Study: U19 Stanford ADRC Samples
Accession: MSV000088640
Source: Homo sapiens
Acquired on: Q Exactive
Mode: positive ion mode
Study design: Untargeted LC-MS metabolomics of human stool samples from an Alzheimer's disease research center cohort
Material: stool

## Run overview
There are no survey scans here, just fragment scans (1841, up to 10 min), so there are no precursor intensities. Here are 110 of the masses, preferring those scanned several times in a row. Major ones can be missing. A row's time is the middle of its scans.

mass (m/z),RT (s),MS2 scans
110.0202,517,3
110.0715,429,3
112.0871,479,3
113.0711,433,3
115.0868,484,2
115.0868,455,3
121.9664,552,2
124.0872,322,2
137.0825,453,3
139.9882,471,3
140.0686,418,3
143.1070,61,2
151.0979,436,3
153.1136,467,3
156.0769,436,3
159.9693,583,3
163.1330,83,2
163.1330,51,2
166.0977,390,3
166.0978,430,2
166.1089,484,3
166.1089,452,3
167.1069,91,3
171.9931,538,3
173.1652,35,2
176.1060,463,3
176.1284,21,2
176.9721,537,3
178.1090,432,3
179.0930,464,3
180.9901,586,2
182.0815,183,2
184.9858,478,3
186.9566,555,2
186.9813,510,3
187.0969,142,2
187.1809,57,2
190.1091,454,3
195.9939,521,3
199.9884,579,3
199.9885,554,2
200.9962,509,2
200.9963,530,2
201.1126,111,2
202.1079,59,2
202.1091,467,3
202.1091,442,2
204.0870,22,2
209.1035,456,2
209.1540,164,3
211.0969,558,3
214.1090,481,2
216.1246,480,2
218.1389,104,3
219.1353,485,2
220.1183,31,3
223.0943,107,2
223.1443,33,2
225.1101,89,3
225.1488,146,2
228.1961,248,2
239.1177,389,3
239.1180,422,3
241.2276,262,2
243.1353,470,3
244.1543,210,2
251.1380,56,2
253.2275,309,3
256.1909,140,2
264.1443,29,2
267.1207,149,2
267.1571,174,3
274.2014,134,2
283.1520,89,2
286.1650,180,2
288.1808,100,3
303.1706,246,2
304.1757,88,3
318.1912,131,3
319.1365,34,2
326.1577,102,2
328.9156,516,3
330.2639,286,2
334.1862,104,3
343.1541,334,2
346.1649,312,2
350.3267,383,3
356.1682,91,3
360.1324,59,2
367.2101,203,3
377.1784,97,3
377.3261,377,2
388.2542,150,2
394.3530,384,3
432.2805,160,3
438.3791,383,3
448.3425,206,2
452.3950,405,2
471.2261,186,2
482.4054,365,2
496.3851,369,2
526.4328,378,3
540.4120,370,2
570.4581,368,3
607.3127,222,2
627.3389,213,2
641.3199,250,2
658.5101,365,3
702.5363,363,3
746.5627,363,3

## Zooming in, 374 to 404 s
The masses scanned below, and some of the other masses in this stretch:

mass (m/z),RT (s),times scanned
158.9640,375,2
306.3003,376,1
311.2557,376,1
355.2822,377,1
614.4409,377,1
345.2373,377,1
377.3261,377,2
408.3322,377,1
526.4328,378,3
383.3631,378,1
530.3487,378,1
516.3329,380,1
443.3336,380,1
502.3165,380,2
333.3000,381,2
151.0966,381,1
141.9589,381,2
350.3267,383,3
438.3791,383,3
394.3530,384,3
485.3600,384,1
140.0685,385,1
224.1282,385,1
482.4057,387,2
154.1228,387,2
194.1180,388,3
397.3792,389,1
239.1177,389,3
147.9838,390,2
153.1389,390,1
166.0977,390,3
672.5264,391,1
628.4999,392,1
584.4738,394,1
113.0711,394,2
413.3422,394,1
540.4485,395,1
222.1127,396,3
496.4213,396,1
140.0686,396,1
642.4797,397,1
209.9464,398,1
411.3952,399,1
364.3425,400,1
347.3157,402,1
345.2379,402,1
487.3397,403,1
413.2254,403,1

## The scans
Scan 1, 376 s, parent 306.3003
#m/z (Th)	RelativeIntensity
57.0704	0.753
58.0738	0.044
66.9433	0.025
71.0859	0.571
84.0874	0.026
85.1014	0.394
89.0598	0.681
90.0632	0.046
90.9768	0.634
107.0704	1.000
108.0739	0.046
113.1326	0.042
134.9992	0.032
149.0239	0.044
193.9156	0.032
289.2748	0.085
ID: C17H40NO3+; most likely C17H36O3 as [M+NH4]+. No structure assigned. Class: Organooxygen compounds.
Chance of each structure for C17H36O3 [M+NH4]+:
2-(2-tridecoxyethoxy)ethanol, CCCCCCCCCCCCCOCCOCCO 16%
other 84%
Annotated peaks:
57.0704 = C4H9+
71.0859 = C5H11+
85.1014 = C6H13+
107.0704 = C4H11O3+
113.1326 = C8H17+
289.2748 = C17H37O3+ (loss of NH3)

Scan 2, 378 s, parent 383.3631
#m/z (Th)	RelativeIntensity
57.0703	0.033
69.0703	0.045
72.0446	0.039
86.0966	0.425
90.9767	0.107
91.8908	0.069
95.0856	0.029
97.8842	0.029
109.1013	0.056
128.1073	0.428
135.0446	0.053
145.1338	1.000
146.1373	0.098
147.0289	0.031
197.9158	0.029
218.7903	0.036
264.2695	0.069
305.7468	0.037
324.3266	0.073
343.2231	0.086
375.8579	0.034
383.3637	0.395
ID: C23H47N2O2+; most likely C23H46N2O2 as [M+H]+. No structure assigned.
Chance of each structure for C23H46N2O2 [M+H]+:
CCCCCCCCCCCCCCCC(=O)NCCCCCNC(C)=O (in silico) 19%
other 81%
Annotated peaks:
69.0703 = C5H9+
86.0966 = C5H12N+
109.1013 = C8H13+
128.1073 = C7H14NO+
145.1338 = C7H17N2O+
264.2695 = C18H34N+
324.3266 = C21H42NO+ (loss of C2H5NO)
383.3637 = C23H47N2O2+ precursor

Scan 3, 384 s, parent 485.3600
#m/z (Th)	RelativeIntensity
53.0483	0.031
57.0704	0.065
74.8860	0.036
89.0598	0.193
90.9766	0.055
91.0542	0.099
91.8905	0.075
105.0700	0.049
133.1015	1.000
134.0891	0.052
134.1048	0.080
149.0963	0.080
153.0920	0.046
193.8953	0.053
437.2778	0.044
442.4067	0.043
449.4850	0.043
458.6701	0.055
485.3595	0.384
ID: C29H50NaO4+; most likely C29H50O4 as [M+Na]+. No structure assigned. Class: Prenol lipids. This ion alone may not settle the call.
Annotated peaks:
57.0704 = C4H9+
91.0542 = C7H7+
105.0700 = C8H9+
133.1015 = C10H13+
149.0963 = C10H13O+
153.0920 = C9H13O2+
485.3595 = C29H50NaO4+ precursor

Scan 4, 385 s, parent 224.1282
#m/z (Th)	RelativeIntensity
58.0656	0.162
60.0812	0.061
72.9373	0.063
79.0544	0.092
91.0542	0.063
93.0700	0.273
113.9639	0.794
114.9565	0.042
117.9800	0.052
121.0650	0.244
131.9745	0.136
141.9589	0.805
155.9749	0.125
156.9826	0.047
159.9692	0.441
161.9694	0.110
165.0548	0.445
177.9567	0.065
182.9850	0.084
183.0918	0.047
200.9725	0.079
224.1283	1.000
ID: Ion formula C12H18NO3+; adduct and structure open. A better scan would help confirm this. Some main peaks are unassigned, so the spectrum may be mixed.

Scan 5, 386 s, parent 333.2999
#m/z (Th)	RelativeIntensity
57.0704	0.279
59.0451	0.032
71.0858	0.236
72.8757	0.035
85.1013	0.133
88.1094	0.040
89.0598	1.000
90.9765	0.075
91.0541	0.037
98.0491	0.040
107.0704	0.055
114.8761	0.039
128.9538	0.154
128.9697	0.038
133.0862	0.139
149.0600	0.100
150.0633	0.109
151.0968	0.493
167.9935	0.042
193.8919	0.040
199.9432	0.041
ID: Tentatively 2-[2-(2-tridecoxyethoxy)ethoxy]ethanol, CCCCCCCCCCCCCOCCOCCOCCO or a related isomer (C19H40O4, [M+H]+). Class: Organooxygen compounds.
Annotated peaks:
57.0704 = C4H9+
71.0858 = C5H11+
85.1013 = C6H13+
107.0704 = C4H11O3+
151.0968 = C6H15O4+

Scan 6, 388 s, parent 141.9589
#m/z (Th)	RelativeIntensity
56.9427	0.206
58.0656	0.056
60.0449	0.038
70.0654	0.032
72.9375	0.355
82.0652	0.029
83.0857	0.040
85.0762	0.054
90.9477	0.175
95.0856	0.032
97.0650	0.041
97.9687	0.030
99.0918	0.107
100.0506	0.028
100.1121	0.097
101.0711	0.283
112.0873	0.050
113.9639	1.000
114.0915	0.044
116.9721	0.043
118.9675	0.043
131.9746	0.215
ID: Probably not a sample metabolite as such: iron adduct ion, FeC3H4NO2+.

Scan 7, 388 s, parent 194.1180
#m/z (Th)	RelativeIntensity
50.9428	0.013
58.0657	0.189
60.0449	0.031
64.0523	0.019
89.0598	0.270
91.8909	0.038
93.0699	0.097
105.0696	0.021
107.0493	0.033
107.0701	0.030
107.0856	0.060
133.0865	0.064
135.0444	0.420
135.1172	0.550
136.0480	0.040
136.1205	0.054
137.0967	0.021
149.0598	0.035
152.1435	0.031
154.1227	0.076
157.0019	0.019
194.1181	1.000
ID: Best ion formula, uncertain: C11H16NO2+.
Annotated peaks:
58.0657 = C3H8N+
60.0449 = C2H6NO+
93.0699 = C7H9+
107.0493 = C7H7O+ (loss of C4H9NO)
107.0856 = C8H11+ (loss of C3H5NO2)
135.0444 = C8H7O2+ (loss of C3H9N)
135.1172 = C10H15+ (loss of CHNO2)
149.0598 = C9H9O2+ (loss of C2H7N)
194.1181 = C11H16NO2+ precursor

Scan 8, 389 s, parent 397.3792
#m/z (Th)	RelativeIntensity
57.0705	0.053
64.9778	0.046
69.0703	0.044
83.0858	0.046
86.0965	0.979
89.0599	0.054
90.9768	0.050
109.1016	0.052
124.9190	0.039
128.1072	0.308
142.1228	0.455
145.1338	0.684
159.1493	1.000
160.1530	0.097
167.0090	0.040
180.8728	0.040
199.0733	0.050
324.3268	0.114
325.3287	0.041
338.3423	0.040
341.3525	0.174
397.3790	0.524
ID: C24H49N2O2+; most likely C24H48N2O2 as [M+H]+. No structure assigned.
Chance of each structure for C24H48N2O2 [M+H]+:
CCCCCCCCCCCCCCCC(=O)NCCCCCNC(=O)CC (in silico) 13%
other 87%
Annotated peaks:
57.0705 = C4H9+
69.0703 = C5H9+
83.0858 = C6H11+
86.0965 = C5H12N+
109.1016 = C8H13+
128.1072 = C7H14NO+
142.1228 = C8H16NO+
145.1338 = C7H17N2O+
159.1493 = C8H19N2O+
324.3268 = C21H42NO+ (loss of C3H7NO)
341.3525 = C21H45N2O+ (loss of C3H4O)
397.3790 = C24H49N2O2+ precursor

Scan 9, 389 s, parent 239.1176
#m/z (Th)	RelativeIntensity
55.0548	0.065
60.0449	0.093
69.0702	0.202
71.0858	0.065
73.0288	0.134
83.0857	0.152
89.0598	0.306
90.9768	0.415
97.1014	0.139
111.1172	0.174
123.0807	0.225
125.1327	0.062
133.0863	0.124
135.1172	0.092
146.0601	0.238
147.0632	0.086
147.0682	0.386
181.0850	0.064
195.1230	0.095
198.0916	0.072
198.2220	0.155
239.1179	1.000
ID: Best ion formula, uncertain: C15H15N2O+. This spectrum alone may not be enough to confirm it.

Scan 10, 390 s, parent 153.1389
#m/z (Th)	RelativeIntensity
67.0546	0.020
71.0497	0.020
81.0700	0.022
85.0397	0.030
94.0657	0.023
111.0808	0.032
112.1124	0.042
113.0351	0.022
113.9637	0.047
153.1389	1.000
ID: Best ion formula, uncertain: C9H17N2+.

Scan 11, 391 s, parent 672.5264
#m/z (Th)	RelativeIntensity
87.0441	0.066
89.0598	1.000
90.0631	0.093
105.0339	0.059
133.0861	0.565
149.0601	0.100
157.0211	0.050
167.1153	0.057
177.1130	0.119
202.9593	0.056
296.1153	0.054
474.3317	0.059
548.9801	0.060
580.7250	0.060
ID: Tentatively CCCCCCCCCCCCCCOCCOCCOCCOCCOCCOCCOCCOCCOCCOCCO or a related isomer (C34H70O11, [M+NH4]+). Class: Organooxygen compounds.
Annotated peaks:
87.0441 = C4H7O2+
89.0598 = C4H9O2+
105.0339 = C7H5O+
133.0861 = C6H13O3+
149.0601 = C9H9O2+
177.1130 = C8H17O4+

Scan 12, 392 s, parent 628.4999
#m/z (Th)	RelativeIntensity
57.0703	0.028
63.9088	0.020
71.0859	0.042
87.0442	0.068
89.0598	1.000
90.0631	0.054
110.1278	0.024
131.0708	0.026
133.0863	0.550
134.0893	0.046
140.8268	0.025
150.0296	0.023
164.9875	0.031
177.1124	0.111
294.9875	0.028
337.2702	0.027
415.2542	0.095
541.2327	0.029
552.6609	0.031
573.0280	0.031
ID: Tentatively CCCCCCCCCCCCCCOCCOCCOCCOCCOCCOCCOCCOCCOCCO or a related isomer (C32H66O10, [M+NH4]+). Class: Organooxygen compounds.
Annotated peaks:
71.0859 = C5H11+
87.0442 = C4H7O2+
89.0598 = C4H9O2+
133.0863 = C6H13O3+
177.1124 = C8H17O4+
415.2542 = C18H39O10+

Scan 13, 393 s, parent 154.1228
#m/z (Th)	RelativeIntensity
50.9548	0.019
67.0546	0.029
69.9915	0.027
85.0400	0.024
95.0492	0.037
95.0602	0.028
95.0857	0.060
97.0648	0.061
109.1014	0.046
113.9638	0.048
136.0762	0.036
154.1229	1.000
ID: Ion formula C9H16NO+; adduct and structure open.
Annotated peaks:
67.0546 = C5H7+ (loss of C4H9NO)
95.0492 = C6H7O+ (loss of C3H9N)
95.0857 = C7H11+ (loss of C2H5NO)
97.0648 = C6H9O+ (loss of C3H7N)
109.1014 = C8H13+ (loss of CH3NO)
154.1229 = C9H16NO+ precursor

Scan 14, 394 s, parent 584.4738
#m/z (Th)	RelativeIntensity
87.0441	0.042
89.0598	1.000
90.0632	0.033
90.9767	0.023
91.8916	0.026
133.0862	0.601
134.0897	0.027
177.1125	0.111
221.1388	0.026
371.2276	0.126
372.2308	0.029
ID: Tentatively CCCCCCCCCCCCCCOCCOCCOCCOCCOCCOCCOCCOCCO or a related isomer (C30H62O9, [M+NH4]+). Class: Organooxygen compounds.
Annotated peaks:
87.0441 = C4H7O2+
89.0598 = C4H9O2+
133.0862 = C6H13O3+
177.1125 = C8H17O4+
371.2276 = C16H35O9+

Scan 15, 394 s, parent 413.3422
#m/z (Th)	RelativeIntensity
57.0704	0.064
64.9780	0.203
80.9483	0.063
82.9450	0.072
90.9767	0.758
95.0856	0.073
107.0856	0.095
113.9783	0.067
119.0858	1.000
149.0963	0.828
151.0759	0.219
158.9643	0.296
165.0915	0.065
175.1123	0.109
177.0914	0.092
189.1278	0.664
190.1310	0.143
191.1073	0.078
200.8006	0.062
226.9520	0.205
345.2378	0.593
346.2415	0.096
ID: C28H45O2+; most likely C28H44O2 as [M+H]+. No structure assigned. Class: Prenol lipids. A better scan would help confirm this.
Chance of each structure for C28H44O2 [M+H]+:
CC(C)=CCCC(C)CCCC(C)=CCCC1(C)CCc2cc(O)c(C)c(C)c2O1 22%
CC(=CCCC1(C)CCc2c(C)c(O)cc(C)c2O1)CCC=C(C)CCCC(C)C 18%
C=CC(C(C)CCC=C(C)CCCC(C)C)C1(C)CCc2c(C)c(O)cc(C)c2O1 3%
other 57%
Annotated peaks:
57.0704 = C4H9+
95.0856 = C7H11+
107.0856 = C8H11+
119.0858 = C9H11+
149.0963 = C10H13O+
151.0759 = C9H11O2+
165.0915 = C10H13O2+
175.1123 = C12H15O+
177.0914 = C11H13O2+
189.1278 = C13H17O+
191.1073 = C12H15O2+

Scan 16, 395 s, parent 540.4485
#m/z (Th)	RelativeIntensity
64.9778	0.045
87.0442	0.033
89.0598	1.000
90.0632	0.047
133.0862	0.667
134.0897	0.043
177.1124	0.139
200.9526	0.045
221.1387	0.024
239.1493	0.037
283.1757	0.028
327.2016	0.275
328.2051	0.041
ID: Tentatively CCCCCCCCCCCCCCOCCOCCOCCOCCOCCOCCOCCO or a related isomer (C28H58O8, [M+NH4]+). Class: Organooxygen compounds.
Annotated peaks:
327.2016 = C14H31O8+

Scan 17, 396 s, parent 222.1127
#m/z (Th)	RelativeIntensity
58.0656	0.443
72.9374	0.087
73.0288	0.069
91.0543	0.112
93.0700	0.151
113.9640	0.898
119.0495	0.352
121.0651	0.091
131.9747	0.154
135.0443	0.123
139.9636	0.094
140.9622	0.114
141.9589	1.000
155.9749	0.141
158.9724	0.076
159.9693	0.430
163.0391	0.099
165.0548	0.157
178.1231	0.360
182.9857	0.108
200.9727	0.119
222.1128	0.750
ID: Best ion formula, uncertain: C12H16NO3+. Some main peaks are unassigned, so the spectrum may be mixed.

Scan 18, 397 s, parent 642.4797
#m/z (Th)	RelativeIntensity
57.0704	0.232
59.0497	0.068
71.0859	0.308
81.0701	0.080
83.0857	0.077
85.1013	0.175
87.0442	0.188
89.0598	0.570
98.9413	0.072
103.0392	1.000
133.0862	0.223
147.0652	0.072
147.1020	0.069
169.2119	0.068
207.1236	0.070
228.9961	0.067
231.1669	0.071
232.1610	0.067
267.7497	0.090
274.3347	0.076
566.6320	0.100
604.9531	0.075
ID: C32H68NO11+; most likely C32H64O11 as [M+NH4]+. No structure assigned. Class: Carboxylic acids and derivatives.
Chance of each structure for C32H64O11 [M+NH4]+:
CCCCCCCCCCCCCCOCCOCCOCCOCCOCCOCCOCCOCCOCC(=O)O 53%
CCCCCCCCCCOCCOCCOCCOCCOCCOCCOCCOCCOCC(=O)OC(C)(C)C 6%
other 41%
Annotated peaks:
57.0704 = C4H9+
59.0497 = C3H7O+
71.0859 = C5H11+
81.0701 = C6H9+
83.0857 = C6H11+
85.1013 = C6H13+
87.0442 = C4H7O2+
89.0598 = C4H9O2+
103.0392 = C4H7O3+
133.0862 = C6H13O3+
147.0652 = C6H11O4+
147.1020 = C7H15O3+
207.1236 = C9H19O5+

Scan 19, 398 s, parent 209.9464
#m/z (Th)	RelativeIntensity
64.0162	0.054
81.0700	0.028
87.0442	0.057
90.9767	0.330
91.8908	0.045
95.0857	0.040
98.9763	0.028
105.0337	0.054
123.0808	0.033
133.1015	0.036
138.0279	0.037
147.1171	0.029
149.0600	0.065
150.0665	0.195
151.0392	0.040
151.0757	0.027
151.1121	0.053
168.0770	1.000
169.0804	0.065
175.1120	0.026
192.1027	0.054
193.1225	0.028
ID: Formula: undetermined. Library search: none.

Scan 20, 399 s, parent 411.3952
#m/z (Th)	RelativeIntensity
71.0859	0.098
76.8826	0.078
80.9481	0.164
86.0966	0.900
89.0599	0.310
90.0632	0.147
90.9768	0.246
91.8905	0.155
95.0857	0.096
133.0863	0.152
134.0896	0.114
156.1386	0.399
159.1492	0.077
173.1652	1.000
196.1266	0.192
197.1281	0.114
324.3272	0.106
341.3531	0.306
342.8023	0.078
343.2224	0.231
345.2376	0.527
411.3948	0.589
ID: Fragments with one fitting formula: 173.1652 C9H21N2O+, 159.1492 C8H19N2O+, 156.1386 C9H18NO+, 133.0863 C6H13O3+, 95.0857 C7H11+, 89.0599 C4H9O2+, 86.0966 C5H12N+, 71.0859 C5H11+. Commonly read as 133.0863 (polyethylene glycol unit), 89.0599 (polyethylene glycol unit), 86.0966 (leucine or isoleucine immonium), though other structures fit. Formula: undetermined. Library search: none.

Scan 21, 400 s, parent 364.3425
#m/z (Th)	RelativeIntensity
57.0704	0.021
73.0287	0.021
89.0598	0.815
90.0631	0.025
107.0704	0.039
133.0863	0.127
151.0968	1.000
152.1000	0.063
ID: Tentatively 2-[2-(2-tetradecoxyethoxy)ethoxy]ethanol, CCCCCCCCCCCCCCOCCOCCOCCO or a related isomer (C20H42O4, [M+NH4]+). Class: Organooxygen compounds.
Annotated peaks:
151.0968 = C6H15O4+

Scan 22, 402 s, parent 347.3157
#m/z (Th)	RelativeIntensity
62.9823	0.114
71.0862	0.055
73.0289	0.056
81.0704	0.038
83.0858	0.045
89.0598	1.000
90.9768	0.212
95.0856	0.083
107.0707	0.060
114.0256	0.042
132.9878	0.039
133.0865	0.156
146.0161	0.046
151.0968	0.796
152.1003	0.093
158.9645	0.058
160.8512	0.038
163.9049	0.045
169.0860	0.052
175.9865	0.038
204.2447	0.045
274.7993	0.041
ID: Appears at about the same time as scan 21, and together they fit one molecule, C20H42O4, as [M+NH4]+ there and [M+H]+ here. Likely 2-[2-(2-tetradecoxyethoxy)ethoxy]ethanol, CCCCCCCCCCCCCCOCCOCCOCCO or a close isomer (C20H42O4, [M+H]+). Class: Organooxygen compounds.
Annotated peaks:
71.0862 = C5H11+
73.0289 = C3H5O2+
83.0858 = C6H11+
95.0856 = C7H11+
107.0707 = C4H11O3+
151.0968 = C6H15O4+

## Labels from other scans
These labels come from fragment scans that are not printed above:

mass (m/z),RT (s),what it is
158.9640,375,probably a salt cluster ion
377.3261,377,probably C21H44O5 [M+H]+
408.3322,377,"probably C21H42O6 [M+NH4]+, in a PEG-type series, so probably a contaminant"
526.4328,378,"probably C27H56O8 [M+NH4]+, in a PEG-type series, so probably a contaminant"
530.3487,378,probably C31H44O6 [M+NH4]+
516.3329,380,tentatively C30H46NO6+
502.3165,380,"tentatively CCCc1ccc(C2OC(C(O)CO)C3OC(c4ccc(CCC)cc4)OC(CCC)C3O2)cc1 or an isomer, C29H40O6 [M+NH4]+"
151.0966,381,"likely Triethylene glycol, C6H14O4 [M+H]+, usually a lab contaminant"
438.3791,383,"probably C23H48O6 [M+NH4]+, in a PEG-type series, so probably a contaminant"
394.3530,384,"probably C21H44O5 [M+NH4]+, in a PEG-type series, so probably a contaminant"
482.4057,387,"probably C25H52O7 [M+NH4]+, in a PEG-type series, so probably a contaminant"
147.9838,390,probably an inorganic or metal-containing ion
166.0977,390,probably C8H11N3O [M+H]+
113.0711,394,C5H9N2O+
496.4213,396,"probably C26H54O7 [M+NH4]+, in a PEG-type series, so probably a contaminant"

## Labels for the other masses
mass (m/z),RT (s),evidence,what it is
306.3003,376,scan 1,"probably C17H36O3 [M+NH4]+, in a PEG-type series, so probably a contaminant"
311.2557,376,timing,"probably [M+Na]+ of the molecule that gives 306.3003 (C17H36O3), in a PEG-type series, so probably a contaminant"
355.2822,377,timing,"probably [M+Na]+ of the molecule that gives 333.3000 (tentatively 2-[2-(2-tridecoxyethoxy)ethoxy]ethanol or an isomer), usually a lab contaminant"
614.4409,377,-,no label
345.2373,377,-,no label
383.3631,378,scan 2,probably C23H46N2O2 [M+H]+
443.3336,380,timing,"probably [M+Na]+ of the molecule that gives 438.3791 (C23H48O6), in a PEG-type series, so probably a contaminant"
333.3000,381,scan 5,"tentatively 2-[2-(2-tridecoxyethoxy)ethoxy]ethanol or an isomer, C19H40O4 [M+H]+, usually a lab contaminant"
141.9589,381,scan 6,probably an iron adduct ion
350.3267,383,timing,"probably [M+NH4]+ of the molecule that gives 333.3000 (tentatively 2-[2-(2-tridecoxyethoxy)ethoxy]ethanol or an isomer), usually a lab contaminant"
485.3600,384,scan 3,probably C29H50O4 [M+Na]+
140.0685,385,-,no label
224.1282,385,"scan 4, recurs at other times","probably C12H18NO3+ (the spectrum may be mixed) (perhaps background, or a peak's tail)"
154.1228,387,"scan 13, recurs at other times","C9H16NO+ (perhaps background, or a peak's tail)"
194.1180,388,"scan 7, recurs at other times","tentatively C11H16NO2+ (perhaps background, or a peak's tail)"
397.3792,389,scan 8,probably C24H48N2O2 [M+H]+
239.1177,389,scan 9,tentatively C15H15N2O+
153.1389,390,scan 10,tentatively C9H17N2+
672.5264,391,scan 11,"tentatively CCCCCCCCCCCCCCOCCOCCOCCOCCOCCOCCOCCOCCOCCOCCO or an isomer, C34H70O11 [M+NH4]+, usually a lab contaminant"
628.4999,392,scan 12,"tentatively CCCCCCCCCCCCCCOCCOCCOCCOCCOCCOCCOCCOCCOCCO or an isomer, C32H66O10 [M+NH4]+, usually a lab contaminant"
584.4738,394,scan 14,"tentatively CCCCCCCCCCCCCCOCCOCCOCCOCCOCCOCCOCCOCCO or an isomer, C30H62O9 [M+NH4]+, usually a lab contaminant"
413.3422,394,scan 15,probably C28H44O2 [M+H]+
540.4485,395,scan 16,"tentatively CCCCCCCCCCCCCCOCCOCCOCCOCCOCCOCCOCCO or an isomer, C28H58O8 [M+NH4]+, usually a lab contaminant"
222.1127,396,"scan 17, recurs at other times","tentatively C12H16NO3+ (the spectrum may be mixed) (perhaps background, or a peak's tail)"
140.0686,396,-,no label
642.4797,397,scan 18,probably C32H64O11 [M+NH4]+
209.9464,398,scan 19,no label
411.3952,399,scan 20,no label
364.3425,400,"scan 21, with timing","probably [M+NH4]+ of the molecule that gives 347.3157 (likely 2-[2-(2-tetradecoxyethoxy)ethoxy]ethanol or an isomer), usually a lab contaminant"
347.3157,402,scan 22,"likely 2-[2-(2-tetradecoxyethoxy)ethoxy]ethanol or an isomer, C20H42O4 [M+H]+, usually a lab contaminant"
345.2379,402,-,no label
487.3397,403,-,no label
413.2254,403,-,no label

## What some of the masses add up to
- At 376 s, 2 masses probably come from one molecule, C17H36O3, in a PEG-type series, so probably a contaminant: 306.3003 [M+NH4]+ and 311.2557 [M+Na]+.
- At 381 s, 3 masses probably come from one molecule, tentatively 2-[2-(2-tridecoxyethoxy)ethoxy]ethanol or an isomer (C19H40O4), usually a lab contaminant: 333.3000 [M+H]+, 355.2822 [M+Na]+ and 350.3267 [M+NH4]+.
- At 383 s, 2 masses probably come from one molecule, C23H48O6, in a PEG-type series, so probably a contaminant: 438.3791 [M+NH4]+ and 443.3336 [M+Na]+.
- At 402 s, 2 masses probably come from one molecule, likely 2-[2-(2-tetradecoxyethoxy)ethoxy]ethanol or an isomer (C20H42O4), usually a lab contaminant: 347.3157 [M+H]+ and 364.3425 [M+NH4]+.